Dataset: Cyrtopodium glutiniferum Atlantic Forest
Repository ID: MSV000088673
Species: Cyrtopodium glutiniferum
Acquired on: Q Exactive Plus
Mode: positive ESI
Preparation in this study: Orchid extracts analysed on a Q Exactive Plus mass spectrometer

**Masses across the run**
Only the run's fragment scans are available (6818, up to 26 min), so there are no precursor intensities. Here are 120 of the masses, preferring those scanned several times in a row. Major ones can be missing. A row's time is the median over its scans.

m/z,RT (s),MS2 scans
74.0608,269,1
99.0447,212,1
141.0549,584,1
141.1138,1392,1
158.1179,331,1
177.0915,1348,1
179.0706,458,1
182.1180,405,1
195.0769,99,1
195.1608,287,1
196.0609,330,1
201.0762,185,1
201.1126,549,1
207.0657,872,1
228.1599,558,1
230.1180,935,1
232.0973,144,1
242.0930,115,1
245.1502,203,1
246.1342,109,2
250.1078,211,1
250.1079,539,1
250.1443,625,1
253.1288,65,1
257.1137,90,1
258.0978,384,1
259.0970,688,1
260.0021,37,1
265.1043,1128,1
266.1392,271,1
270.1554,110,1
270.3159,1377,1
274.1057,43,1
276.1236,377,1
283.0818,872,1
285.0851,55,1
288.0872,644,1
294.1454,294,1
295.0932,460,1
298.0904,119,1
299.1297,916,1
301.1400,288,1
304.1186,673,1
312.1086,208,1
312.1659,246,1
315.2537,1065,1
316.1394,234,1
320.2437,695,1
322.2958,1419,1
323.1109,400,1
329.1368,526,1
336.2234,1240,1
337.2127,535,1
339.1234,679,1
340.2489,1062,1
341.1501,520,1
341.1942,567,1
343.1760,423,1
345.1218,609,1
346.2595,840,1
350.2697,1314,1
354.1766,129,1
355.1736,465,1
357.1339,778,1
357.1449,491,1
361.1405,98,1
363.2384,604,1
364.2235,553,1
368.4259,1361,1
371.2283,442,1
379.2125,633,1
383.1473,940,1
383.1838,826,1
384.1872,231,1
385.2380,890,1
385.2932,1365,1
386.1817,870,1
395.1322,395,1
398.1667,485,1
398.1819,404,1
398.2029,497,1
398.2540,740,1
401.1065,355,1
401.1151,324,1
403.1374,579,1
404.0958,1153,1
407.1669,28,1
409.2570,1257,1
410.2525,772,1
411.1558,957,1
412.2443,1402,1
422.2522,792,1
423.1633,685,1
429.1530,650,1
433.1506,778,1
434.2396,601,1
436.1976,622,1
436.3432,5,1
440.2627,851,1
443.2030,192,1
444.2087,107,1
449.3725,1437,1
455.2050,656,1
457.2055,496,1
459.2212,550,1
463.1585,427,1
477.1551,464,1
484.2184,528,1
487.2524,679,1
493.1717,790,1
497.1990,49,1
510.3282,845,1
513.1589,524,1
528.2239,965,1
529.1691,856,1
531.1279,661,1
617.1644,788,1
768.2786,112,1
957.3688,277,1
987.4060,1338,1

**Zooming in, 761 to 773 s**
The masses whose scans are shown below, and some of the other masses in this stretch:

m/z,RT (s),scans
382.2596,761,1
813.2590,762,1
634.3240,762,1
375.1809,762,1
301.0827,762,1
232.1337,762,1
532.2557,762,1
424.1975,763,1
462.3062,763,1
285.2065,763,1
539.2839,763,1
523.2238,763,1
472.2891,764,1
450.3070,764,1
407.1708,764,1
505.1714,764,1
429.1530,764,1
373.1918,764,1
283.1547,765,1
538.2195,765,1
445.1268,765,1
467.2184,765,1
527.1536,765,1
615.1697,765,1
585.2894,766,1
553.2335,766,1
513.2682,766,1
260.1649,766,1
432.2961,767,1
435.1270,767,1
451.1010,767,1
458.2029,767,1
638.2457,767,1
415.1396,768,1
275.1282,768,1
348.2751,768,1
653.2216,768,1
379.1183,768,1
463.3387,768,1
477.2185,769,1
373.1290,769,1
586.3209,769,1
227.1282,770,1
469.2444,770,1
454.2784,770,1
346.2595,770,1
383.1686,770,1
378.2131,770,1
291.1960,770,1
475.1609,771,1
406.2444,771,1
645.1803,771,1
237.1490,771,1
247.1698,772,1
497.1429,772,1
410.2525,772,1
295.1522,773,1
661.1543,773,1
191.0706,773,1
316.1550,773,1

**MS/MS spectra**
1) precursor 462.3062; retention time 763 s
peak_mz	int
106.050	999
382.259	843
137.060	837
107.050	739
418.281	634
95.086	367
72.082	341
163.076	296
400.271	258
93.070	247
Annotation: Formula candidates: C23H44NO8+ 0.14. Fragments with one fitting formula: 107.050 C7H7O+, 106.050 C3H8NO3+, 95.086 C7H11+, 93.070 C7H9+, 72.082 C4H10N+.

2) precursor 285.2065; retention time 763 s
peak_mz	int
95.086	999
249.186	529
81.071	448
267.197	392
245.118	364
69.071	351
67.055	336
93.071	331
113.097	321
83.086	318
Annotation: Ion formula C16H29O4+; adduct and structure open.
Peak assignments:
- 67.055 C5H7+
- 69.071 C5H9+
- 81.071 C6H9+
- 83.086 C6H11+
- 93.071 C7H9+
- 95.086 C7H11+
- 113.097 C7H13O+
- 249.186 C16H25O2+
- 267.197 C16H27O3+

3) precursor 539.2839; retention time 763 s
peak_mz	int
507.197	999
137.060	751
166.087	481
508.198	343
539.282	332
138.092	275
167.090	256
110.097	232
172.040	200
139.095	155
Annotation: Fragments with one fitting formula: 138.092 C8H12NO+, 110.097 C7H12N+.

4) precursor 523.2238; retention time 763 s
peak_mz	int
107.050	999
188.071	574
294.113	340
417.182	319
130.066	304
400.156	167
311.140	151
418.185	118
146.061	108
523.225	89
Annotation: Ion C32H31N2O5+, likely [M+H]+ of C32H30N2O5; structure open. Class: Indoles and derivatives.
Peak assignments:
- 107.050 C7H7O+
- 130.066 C9H8N+
- 146.061 C9H8NO+
- 188.071 C11H10NO2+
- 294.113 C18H16NO3+
- 311.140 C18H19N2O3+
- 400.156 C25H22NO4+
- 417.182 C25H25N2O4+
- 523.225 C32H31N2O5+ (precursor)

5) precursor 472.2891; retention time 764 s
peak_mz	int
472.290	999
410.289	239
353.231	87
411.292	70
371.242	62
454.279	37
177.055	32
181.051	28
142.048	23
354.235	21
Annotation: Ion C22H43NNaO8+, likely [M+Na]+ of C22H43NO8; structure open.
Peak assignments:
- 142.048 C4H9NNaO3+
- 177.055 C10H9O3+
- 181.051 C9H9O4+
- 353.231 C18H34NaO5+
- 371.242 C18H36NaO6+
- 410.289 C21H41NNaO5+
- 454.279 C22H41NNaO7+
- 472.290 C22H43NNaO8+ (precursor)

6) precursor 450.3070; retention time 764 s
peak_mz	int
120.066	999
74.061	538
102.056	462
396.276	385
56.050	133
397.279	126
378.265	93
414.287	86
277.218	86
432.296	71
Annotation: Appears at about the same time as scan 5, and the two masses fit one molecule, C22H43NO8, as [M+Na]+ there and [M+H]+ here. So this ion is probably C22H44NO8+.
Candidates for C22H43NO8 [M+H]+, with the chance of each:
- CCCCCC(O)C(O)CC(O)C(O)CCCCCCCC(=O)NC(C(=O)O)C(C)O (in silico), p=0.12
- something else, p=0.88
Peak assignments:
- 56.050 C3H6N+
- 74.061 C3H8NO+
- 102.056 C4H8NO2+
- 120.066 C4H10NO3+
- 378.265 C22H36NO4+
- 396.276 C22H38NO5+
- 414.287 C22H40NO6+

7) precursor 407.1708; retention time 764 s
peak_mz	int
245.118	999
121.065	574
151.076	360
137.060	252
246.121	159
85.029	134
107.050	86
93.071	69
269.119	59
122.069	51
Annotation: Ion C21H27O8+, likely [M+H]+ of C21H26O8; structure open. Class: Stilbenes.
Peak assignments:
- 85.029 C4H5O2+
- 93.071 C7H9+
- 107.050 C7H7O+
- 121.065 C8H9O+
- 137.060 C8H9O2+
- 151.076 C9H11O2+
- 245.118 C15H17O3+
- 269.119 C17H17O3+

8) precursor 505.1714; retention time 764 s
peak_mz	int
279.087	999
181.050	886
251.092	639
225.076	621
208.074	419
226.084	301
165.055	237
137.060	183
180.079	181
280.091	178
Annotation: Tentative composition C25H29O11+.
Peak assignments:
- 137.060 C8H9O2+
- 165.055 C9H9O3+
- 180.079 C10H12O3+•
- 181.050 C9H9O4+
- 208.074 C11H12O4+•
- 225.076 C11H13O5+
- 251.092 C13H15O5+
- 279.087 C14H15O6+

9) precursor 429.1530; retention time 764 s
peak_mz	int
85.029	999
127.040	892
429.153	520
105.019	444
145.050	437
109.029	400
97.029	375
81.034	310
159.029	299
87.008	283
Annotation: Comes out with scan 7, and together they fit one molecule, C21H26O8, as [M+H]+ there and [M+Na]+ here. So this ion is probably C21H26NaO8+.
Peak assignments:
- 81.034 C5H5O+
- 85.029 C4H5O2+
- 87.008 C3H3O3+
- 97.029 C5H5O2+
- 105.019 C3H5O4+
- 109.029 C6H5O2+
- 127.040 C6H7O3+
- 145.050 C6H9O4+
- 159.029 C6H7O5+
- 429.153 C21H26NaO8+ (precursor)

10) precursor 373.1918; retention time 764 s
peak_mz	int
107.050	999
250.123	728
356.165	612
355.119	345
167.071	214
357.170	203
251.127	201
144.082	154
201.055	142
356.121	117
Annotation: Fragments with one fitting formula: 144.082 C10H10N+, 107.050 C7H7O+.

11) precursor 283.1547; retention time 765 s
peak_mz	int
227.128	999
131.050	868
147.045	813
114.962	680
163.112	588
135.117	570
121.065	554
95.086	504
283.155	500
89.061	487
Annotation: Ion C15H23O5+, likely [M+H]+ of C15H22O5; structure open.
Peak assignments:
- 89.061 C4H9O2+
- 95.086 C7H11+
- 121.065 C8H9O+
- 131.050 C9H7O+
- 135.117 C10H15+
- 147.045 C9H7O2+
- 163.112 C11H15O+
- 227.128 C12H19O4+
- 283.155 C15H23O5+ (precursor)

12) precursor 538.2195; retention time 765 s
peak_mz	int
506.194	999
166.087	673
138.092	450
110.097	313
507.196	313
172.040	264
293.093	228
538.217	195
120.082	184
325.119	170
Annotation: Ion C28H32N3O8+, likely [M+H]+ of C28H31N3O8; structure open.
Peak assignments:
- 110.097 C7H12N+
- 120.082 C8H10N+
- 138.092 C8H12NO+
- 166.087 C9H12NO2+
- 172.040 C10H6NO2+
- 293.093 C17H13N2O3+
- 506.194 C27H28N3O7+
- 538.217 C28H32N3O8+ (precursor)

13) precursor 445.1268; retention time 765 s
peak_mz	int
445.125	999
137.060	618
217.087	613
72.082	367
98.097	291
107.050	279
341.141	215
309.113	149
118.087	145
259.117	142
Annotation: Comes out with scan 7, and together they fit one molecule, C21H26O8, as [M+H]+ there and [M+K]+ here. From this scan alone: Fragments with one fitting formula: 118.087 C5H12NO2+, 107.050 C7H7O+, 98.097 C6H12N+, 72.082 C4H10N+.

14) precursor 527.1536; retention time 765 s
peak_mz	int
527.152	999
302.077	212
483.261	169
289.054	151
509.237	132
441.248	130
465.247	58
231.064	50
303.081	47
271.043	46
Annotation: No confident match or formula.

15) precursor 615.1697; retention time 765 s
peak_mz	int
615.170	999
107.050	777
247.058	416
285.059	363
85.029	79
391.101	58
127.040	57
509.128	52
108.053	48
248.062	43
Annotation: Ion C28H32NaO14+, likely [M+Na]+ of C28H32O14; structure open.
Peak assignments:
- 85.029 C4H5O2+
- 107.050 C7H7O+
- 127.040 C6H7O3+
- 247.058 C11H12NaO5+
- 285.059 C10H14NaO8+
- 391.101 C17H20NaO9+
- 509.128 C21H26NaO13+
- 615.170 C28H32NaO14+ (precursor)

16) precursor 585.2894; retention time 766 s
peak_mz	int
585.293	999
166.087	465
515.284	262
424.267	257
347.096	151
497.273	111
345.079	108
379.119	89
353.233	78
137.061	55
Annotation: Ion C27H46NaO12+, likely [M+Na]+ of C27H46O12; structure open.

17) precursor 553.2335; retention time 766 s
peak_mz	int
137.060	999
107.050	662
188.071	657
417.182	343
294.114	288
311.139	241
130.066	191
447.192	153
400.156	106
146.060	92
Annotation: Ion C33H33N2O6+, likely [M+H]+ of C33H32N2O6; structure open.
Peak assignments:
- 107.050 C7H7O+
- 130.066 C9H8N+
- 137.060 C8H9O2+
- 146.060 C9H8NO+
- 188.071 C11H10NO2+
- 294.114 C18H16NO3+
- 400.156 C25H22NO4+
- 417.182 C25H25N2O4+

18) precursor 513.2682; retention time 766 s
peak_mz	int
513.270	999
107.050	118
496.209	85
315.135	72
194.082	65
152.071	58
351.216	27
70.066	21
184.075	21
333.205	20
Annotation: Neutral losses: C6H10O5 to 351.216, C6H12O6 to 333.205. Fragments with one fitting formula: 152.071 C8H10NO2+, 107.050 C7H7O+.

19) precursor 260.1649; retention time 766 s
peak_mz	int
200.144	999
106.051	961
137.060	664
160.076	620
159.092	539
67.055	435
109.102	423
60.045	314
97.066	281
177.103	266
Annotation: Ion formula C16H22NO2+; adduct and structure open.
Peak assignments:
- 60.045 C2H6NO+
- 67.055 C5H7+
- 97.066 C6H9O+
- 109.102 C8H13+
- 137.060 C8H9O2+
- 160.076 C10H10NO+
- 200.144 C14H18N+

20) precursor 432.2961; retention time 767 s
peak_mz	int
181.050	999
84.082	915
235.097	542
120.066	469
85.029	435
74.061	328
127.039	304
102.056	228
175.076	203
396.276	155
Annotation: Tentative composition C22H42NO7+. This ion alone may not settle the call.
Peak assignments:
- 74.061 C3H8NO+
- 84.082 C5H10N+
- 85.029 C4H5O2+
- 102.056 C4H8NO2+
- 120.066 C4H10NO3+
- 127.039 C6H7O3+
- 175.076 C11H11O2+
- 181.050 C9H9O4+
- 235.097 C13H15O4+
- 396.276 C22H38NO5+

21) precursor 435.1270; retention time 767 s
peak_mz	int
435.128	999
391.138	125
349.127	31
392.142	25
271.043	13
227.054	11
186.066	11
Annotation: Ion C19H24NaO10+, likely [M+Na]+ of C19H24O10; structure open.
Candidates for C19H24O10 [M+Na]+, with the chance of each:
- C=CCc1ccc(OC2OC(COC(=O)CC(=O)O)C(O)C(O)C2O)c(OC)c1, p=0.45
- something else, p=0.55
Peak assignments:
- 227.054 C8H12NaO6+
- 271.043 C9H12NaO8+
- 349.127 C16H22NaO7+
- 391.138 C18H24NaO8+
- 435.128 C19H24NaO10+ (precursor)

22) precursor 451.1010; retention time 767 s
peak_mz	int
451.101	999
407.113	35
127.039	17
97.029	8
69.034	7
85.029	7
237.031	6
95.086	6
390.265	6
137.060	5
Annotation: Comes out with scan 21, and the two masses fit one molecule, C19H24O10, as [M+Na]+ there and [M+K]+ here. Without that clue: Tentative composition C22H20NaO9+. This scan alone may not settle the call.
Peak assignments:
- 69.034 C4H5O+
- 85.029 C4H5O2+
- 95.086 C7H11+
- 97.029 C5H5O2+
- 127.039 C6H7O3+
- 137.060 C8H9O2+
- 407.113 C21H20NaO7+
- 451.101 C22H20NaO9+ (precursor)

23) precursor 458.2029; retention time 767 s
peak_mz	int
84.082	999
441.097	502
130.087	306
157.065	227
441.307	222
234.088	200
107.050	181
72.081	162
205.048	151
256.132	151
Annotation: Fragments with one fitting formula: 130.087 C6H12NO2+, 107.050 C7H7O+, 84.082 C5H10N+, 72.081 C4H10N+.

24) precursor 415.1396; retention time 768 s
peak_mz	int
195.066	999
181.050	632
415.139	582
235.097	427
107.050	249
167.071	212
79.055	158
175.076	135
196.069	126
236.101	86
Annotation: Ion formula C22H23O8+; adduct and structure open.
Peak assignments:
- 79.055 C6H7+
- 107.050 C7H7O+
- 167.071 C9H11O3+
- 175.076 C11H11O2+
- 181.050 C9H9O4+
- 195.066 C10H11O4+
- 235.097 C13H15O4+
- 415.139 C22H23O8+ (precursor)

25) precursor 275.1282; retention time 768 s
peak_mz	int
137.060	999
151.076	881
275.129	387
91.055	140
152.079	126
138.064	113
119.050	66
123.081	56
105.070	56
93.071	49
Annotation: [M+H]+ of C16H18O4; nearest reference COc1cc(O)cc(CCc2ccc(O)c(OC)c2)c1, or a close isomer. Compound class: Stilbenes.
Peak assignments:
- 91.055 C7H7+
- 93.071 C7H9+
- 119.050 C8H7O+
- 123.081 C8H11O+
- 137.060 C8H9O2+
- 151.076 C9H11O2+
- 275.129 C16H19O4+ (precursor)

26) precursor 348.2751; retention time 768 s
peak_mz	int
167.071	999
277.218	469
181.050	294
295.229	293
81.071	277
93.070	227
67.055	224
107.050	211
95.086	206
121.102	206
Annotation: Ion C18H38NO5+, likely [M+NH4]+ of C18H34O5; structure open.
Peak assignments:
- 67.055 C5H7+
- 81.071 C6H9+
- 93.070 C7H9+
- 95.086 C7H11+
- 107.050 C7H7O+
- 121.102 C9H13+
- 167.071 C9H11O3+
- 277.218 C18H29O2+
- 295.229 C18H31O3+

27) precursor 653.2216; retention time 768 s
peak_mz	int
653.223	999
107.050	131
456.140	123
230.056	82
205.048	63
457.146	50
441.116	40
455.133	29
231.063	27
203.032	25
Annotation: Ion C32H38NaO13+, likely [M+Na]+ of C32H38O13; structure open. Class: Furanoid lignans.
Candidates for C32H38O13 [M+Na]+, with the chance of each:
- COc1cc(C(O)C(CO)Oc2c(OC)cc(C3OCC(C(=O)c4cc(OC)c(O)c(OC)c4)C3CO)cc2OC)ccc1O, p=0.18
- something else, p=0.82
Peak assignments:
- 107.050 C7H7O+
- 203.032 C9H8NaO4+
- 205.048 C9H10NaO4+
- 230.056 C11H11NaO4+•
- 231.063 C11H12NaO4+
- 455.133 C22H24NaO9+
- 456.140 C22H25NaO9+•
- 653.223 C32H38NaO13+ (precursor)

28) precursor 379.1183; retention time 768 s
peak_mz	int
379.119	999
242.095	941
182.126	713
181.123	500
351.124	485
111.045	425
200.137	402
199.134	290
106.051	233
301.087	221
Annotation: Tentative composition C22H19O6+.
Peak assignments:
- 111.045 C6H7O2+
- 242.095 C15H14O3+•
- 301.087 C20H13O3+
- 351.124 C21H19O5+
- 379.119 C22H19O6+ (precursor)

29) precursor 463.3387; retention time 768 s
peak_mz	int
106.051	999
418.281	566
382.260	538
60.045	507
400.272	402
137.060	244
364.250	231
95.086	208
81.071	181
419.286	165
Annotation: Formula candidates: C23H47N2O7+ 0.39. Neutral losses: C2H7N to 418.281. Fragments with one fitting formula: 106.051 C3H8NO3+, 95.086 C7H11+, 81.071 C6H9+.

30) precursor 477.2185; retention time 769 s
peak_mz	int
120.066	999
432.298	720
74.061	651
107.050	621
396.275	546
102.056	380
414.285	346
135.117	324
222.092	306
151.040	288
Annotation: Ion C31H29N2O3+, likely [M+H]+ of C31H28N2O3; structure open. This scan alone may not settle the call.
Peak assignments:
- 74.061 C3H8NO+
- 102.056 C4H8NO2+
- 107.050 C7H7O+
- 120.066 C4H10NO3+
- 135.117 C10H15+
- 151.040 C8H7O3+
- 222.092 C15H12NO+

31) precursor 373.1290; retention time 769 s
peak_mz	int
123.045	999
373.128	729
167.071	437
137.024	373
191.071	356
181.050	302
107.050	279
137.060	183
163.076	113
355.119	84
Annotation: Tentative composition C20H21O7+.
Peak assignments:
- 107.050 C7H7O+
- 123.045 C7H7O2+
- 137.024 C7H5O3+
- 137.060 C8H9O2+
- 163.076 C10H11O2+
- 167.071 C9H11O3+
- 181.050 C9H9O4+
- 191.071 C11H11O3+
- 355.119 C20H19O6+
- 373.128 C20H21O7+ (precursor)

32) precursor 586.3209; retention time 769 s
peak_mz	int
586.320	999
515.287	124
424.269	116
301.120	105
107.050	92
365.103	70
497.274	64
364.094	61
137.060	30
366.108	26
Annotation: Neutral losses: C6H10O5 to 424.269. Fragments with one fitting formula: 107.050 C7H7O+.

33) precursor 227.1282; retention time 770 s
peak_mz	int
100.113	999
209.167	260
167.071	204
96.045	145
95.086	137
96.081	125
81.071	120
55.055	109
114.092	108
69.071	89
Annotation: Ion C12H19O4+, likely [M+H]+ of C12H18O4; structure open.

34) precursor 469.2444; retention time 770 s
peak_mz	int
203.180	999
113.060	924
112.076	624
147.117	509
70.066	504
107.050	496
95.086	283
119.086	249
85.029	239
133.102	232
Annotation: Fragments with one fitting formula: 147.117 C11H15+, 133.102 C10H13+, 119.086 C9H11+, 113.060 C6H9O2+, 112.076 C6H10NO+, 107.050 C7H7O+, 95.086 C7H11+, 85.029 C4H5O2+, 70.066 C4H8N+.

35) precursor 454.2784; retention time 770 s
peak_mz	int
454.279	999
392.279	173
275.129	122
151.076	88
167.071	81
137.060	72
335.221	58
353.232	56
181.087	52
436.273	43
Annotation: Ion C22H41NNaO7+, likely [M+Na]+ of C22H41NO7; structure open.
Peak assignments:
- 137.060 C8H9O2+
- 151.076 C9H11O2+
- 167.071 C9H11O3+
- 181.087 C10H13O3+
- 335.221 C18H32NaO4+
- 353.232 C18H34NaO5+
- 392.279 C21H39NNaO4+
- 454.279 C22H41NNaO7+ (precursor)

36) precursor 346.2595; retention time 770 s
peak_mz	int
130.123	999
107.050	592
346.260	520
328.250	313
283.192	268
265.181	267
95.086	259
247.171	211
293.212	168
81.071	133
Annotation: Ion formula C18H36NO5+; adduct and structure open.
Peak assignments:
- 81.071 C6H9+
- 95.086 C7H11+
- 107.050 C7H7O+
- 247.171 C16H23O2+
- 265.181 C16H25O3+
- 283.192 C16H27O4+
- 293.212 C18H29O3+
- 328.250 C18H34NO4+
- 346.260 C18H36NO5+ (precursor)

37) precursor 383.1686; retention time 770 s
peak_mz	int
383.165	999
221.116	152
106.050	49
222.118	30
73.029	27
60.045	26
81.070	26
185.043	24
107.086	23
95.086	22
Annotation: Neutral losses: C6H10O5 to 221.116. Fragments with one fitting formula: 107.086 C8H11+, 106.050 C3H8NO3+, 95.086 C7H11+, 81.070 C6H9+, 73.029 C3H5O2+, 60.045 C2H6NO+.

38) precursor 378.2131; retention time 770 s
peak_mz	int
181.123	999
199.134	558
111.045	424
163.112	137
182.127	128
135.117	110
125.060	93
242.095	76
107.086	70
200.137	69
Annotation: Ion C17H32NO8+, likely [M+NH4]+ of C17H28O8; structure open.
Peak assignments:
- 107.086 C8H11+
- 111.045 C6H7O2+
- 125.060 C7H9O2+
- 135.117 C10H15+
- 163.112 C11H15O+
- 181.123 C11H17O2+
- 199.134 C11H19O3+

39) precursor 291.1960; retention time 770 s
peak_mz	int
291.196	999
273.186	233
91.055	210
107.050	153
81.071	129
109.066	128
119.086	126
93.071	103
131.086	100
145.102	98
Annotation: Ion formula C18H27O3+; adduct and structure open.
Peak assignments:
- 81.071 C6H9+
- 91.055 C7H7+
- 93.071 C7H9+
- 107.050 C7H7O+
- 109.066 C7H9O+
- 119.086 C9H11+
- 131.086 C10H11+
- 145.102 C11H13+
- 273.186 C18H25O2+
- 291.196 C18H27O3+ (precursor)

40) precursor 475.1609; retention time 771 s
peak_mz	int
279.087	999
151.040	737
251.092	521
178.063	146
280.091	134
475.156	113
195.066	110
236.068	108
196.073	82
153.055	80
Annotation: Tentative composition C24H27O10+.
Peak assignments:
- 151.040 C8H7O3+
- 153.055 C8H9O3+
- 178.063 C10H10O3+•
- 195.066 C10H11O4+
- 236.068 C12H12O5+•
- 251.092 C13H15O5+
- 279.087 C14H15O6+

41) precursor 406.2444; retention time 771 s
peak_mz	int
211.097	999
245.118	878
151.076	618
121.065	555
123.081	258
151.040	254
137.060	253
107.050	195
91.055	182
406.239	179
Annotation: Tentative composition C19H36NO8+. The call may need more than this one scan.
Peak assignments:
- 91.055 C7H7+
- 107.050 C7H7O+
- 121.065 C8H9O+
- 123.081 C8H11O+
- 137.060 C8H9O2+
- 151.040 C8H7O3+
- 151.076 C9H11O2+
- 211.097 C11H15O4+

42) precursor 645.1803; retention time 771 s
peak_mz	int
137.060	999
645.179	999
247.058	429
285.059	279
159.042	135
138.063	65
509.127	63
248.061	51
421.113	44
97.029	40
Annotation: Ion C29H34NaO15+, likely [M+Na]+ of C29H34O15; structure open.
Peak assignments:
- 97.029 C5H5O2+
- 137.060 C8H9O2+
- 159.042 C8H8NaO2+
- 247.058 C11H12NaO5+
- 285.059 C10H14NaO8+
- 421.113 C18H22NaO10+
- 645.179 C29H34NaO15+ (precursor)

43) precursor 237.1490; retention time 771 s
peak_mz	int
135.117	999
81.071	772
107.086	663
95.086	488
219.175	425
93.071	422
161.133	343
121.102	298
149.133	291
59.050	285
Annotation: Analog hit: FA 12:3 | [M+H]+ | delta +42.0106 | +C2H2O. Likely C14H20O3, observed as [M+H]+. The scaffold is a hypothesis.
Peak assignments:
- 81.071 C6H9+
- 93.071 C7H9+
- 95.086 C7H11+
- 107.086 C8H11+
- 121.102 C9H13+
- 135.117 C10H15+
- 149.133 C11H17+

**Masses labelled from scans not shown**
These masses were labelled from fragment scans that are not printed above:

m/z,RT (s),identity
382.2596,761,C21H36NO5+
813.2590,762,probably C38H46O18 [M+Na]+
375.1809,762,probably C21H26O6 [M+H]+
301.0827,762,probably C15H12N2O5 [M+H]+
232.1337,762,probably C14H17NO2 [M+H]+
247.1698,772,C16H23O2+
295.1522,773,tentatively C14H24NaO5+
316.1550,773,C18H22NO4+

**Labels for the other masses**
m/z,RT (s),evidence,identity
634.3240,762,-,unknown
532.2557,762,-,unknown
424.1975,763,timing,probably [M+NH4]+ of the molecule that gives 407.1708 (C21H26O8)
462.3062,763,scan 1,unknown
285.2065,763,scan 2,C16H29O4+
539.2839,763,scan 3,unknown
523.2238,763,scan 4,probably C32H30N2O5 [M+H]+
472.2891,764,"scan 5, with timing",probably [M+Na]+ of the molecule that gives 450.3070 (C22H43NO8)
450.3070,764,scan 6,probably C22H43NO8 [M+H]+
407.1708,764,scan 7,probably C21H26O8 [M+H]+
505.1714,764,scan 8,tentatively C25H29O11+
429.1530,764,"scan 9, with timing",probably [M+Na]+ of the molecule that gives 407.1708 (C21H26O8)
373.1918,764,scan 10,unknown
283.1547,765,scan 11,probably C15H22O5 [M+H]+
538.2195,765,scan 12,probably C28H31N3O8 [M+H]+
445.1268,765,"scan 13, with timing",probably [M+K]+ of the molecule that gives 407.1708 (C21H26O8)
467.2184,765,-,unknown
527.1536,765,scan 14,unknown
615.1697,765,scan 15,probably C28H32O14 [M+Na]+
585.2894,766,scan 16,probably C27H46O12 [M+Na]+
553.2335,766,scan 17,probably C33H32N2O6 [M+H]+
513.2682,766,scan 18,unknown
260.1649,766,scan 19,C16H22NO2+
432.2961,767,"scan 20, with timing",probably [M+H-H2O]+ of the molecule that gives 450.3070 (C22H43NO8)
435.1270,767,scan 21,probably C19H24O10 [M+Na]+
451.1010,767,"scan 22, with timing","tentatively C22H20NaO9+, though it may just be [M+K]+ of the molecule that gives 435.1270 (C19H24O10)"
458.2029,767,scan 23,unknown
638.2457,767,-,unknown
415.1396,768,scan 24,C22H23O8+
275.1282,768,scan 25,"tentatively COc1cc(O)cc(CCc2ccc(O)c(OC)c2)c1 or an isomer, C16H18O4 [M+H]+"
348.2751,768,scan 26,probably C18H34O5 [M+NH4]+
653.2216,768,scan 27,probably C32H38O13 [M+Na]+
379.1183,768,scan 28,tentatively C22H19O6+
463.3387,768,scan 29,unknown
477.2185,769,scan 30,probably C31H28N2O3 [M+H]+
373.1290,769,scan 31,tentatively C20H21O7+
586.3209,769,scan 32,unknown
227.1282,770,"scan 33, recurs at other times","probably C12H18O4 [M+H]+ (perhaps background, or a peak's tail)"
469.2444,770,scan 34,unknown
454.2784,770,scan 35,probably C22H41NO7 [M+Na]+
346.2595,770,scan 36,C18H36NO5+
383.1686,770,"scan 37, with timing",probably [M+Na]+ of the molecule that gives 378.2131 (C17H28O8)
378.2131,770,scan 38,probably C17H28O8 [M+NH4]+
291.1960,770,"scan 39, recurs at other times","C18H27O3+ (perhaps background, or a peak's tail)"
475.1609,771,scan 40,tentatively C24H27O10+
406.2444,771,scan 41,tentatively C19H36NO8+
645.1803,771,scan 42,probably C29H34O15 [M+Na]+
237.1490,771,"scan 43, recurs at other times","probably C14H20O3 [M+H]+ (perhaps background, or a peak's tail)"
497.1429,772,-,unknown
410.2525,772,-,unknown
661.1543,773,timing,probably [M+K]+ of the molecule that gives 645.1803 (C29H34O15)
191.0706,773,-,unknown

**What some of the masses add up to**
- At 764 s, 3 masses probably come from one molecule, C22H43NO8: 450.3070 [M+H]+, 472.2891 [M+Na]+ and 432.2961 [M+H-H2O]+.
- At 764 s, 4 masses probably come from one molecule, C21H26O8: 407.1708 [M+H]+, 429.1530 [M+Na]+, 424.1975 [M+NH4]+ and 445.1268 [M+K]+.
- At 770 s, 2 masses probably come from one molecule, C17H28O8: 378.2131 [M+NH4]+ and 383.1686 [M+Na]+.
- At 771 s, 2 masses probably come from one molecule, C29H34O15: 645.1803 [M+Na]+ and 661.1543 [M+K]+.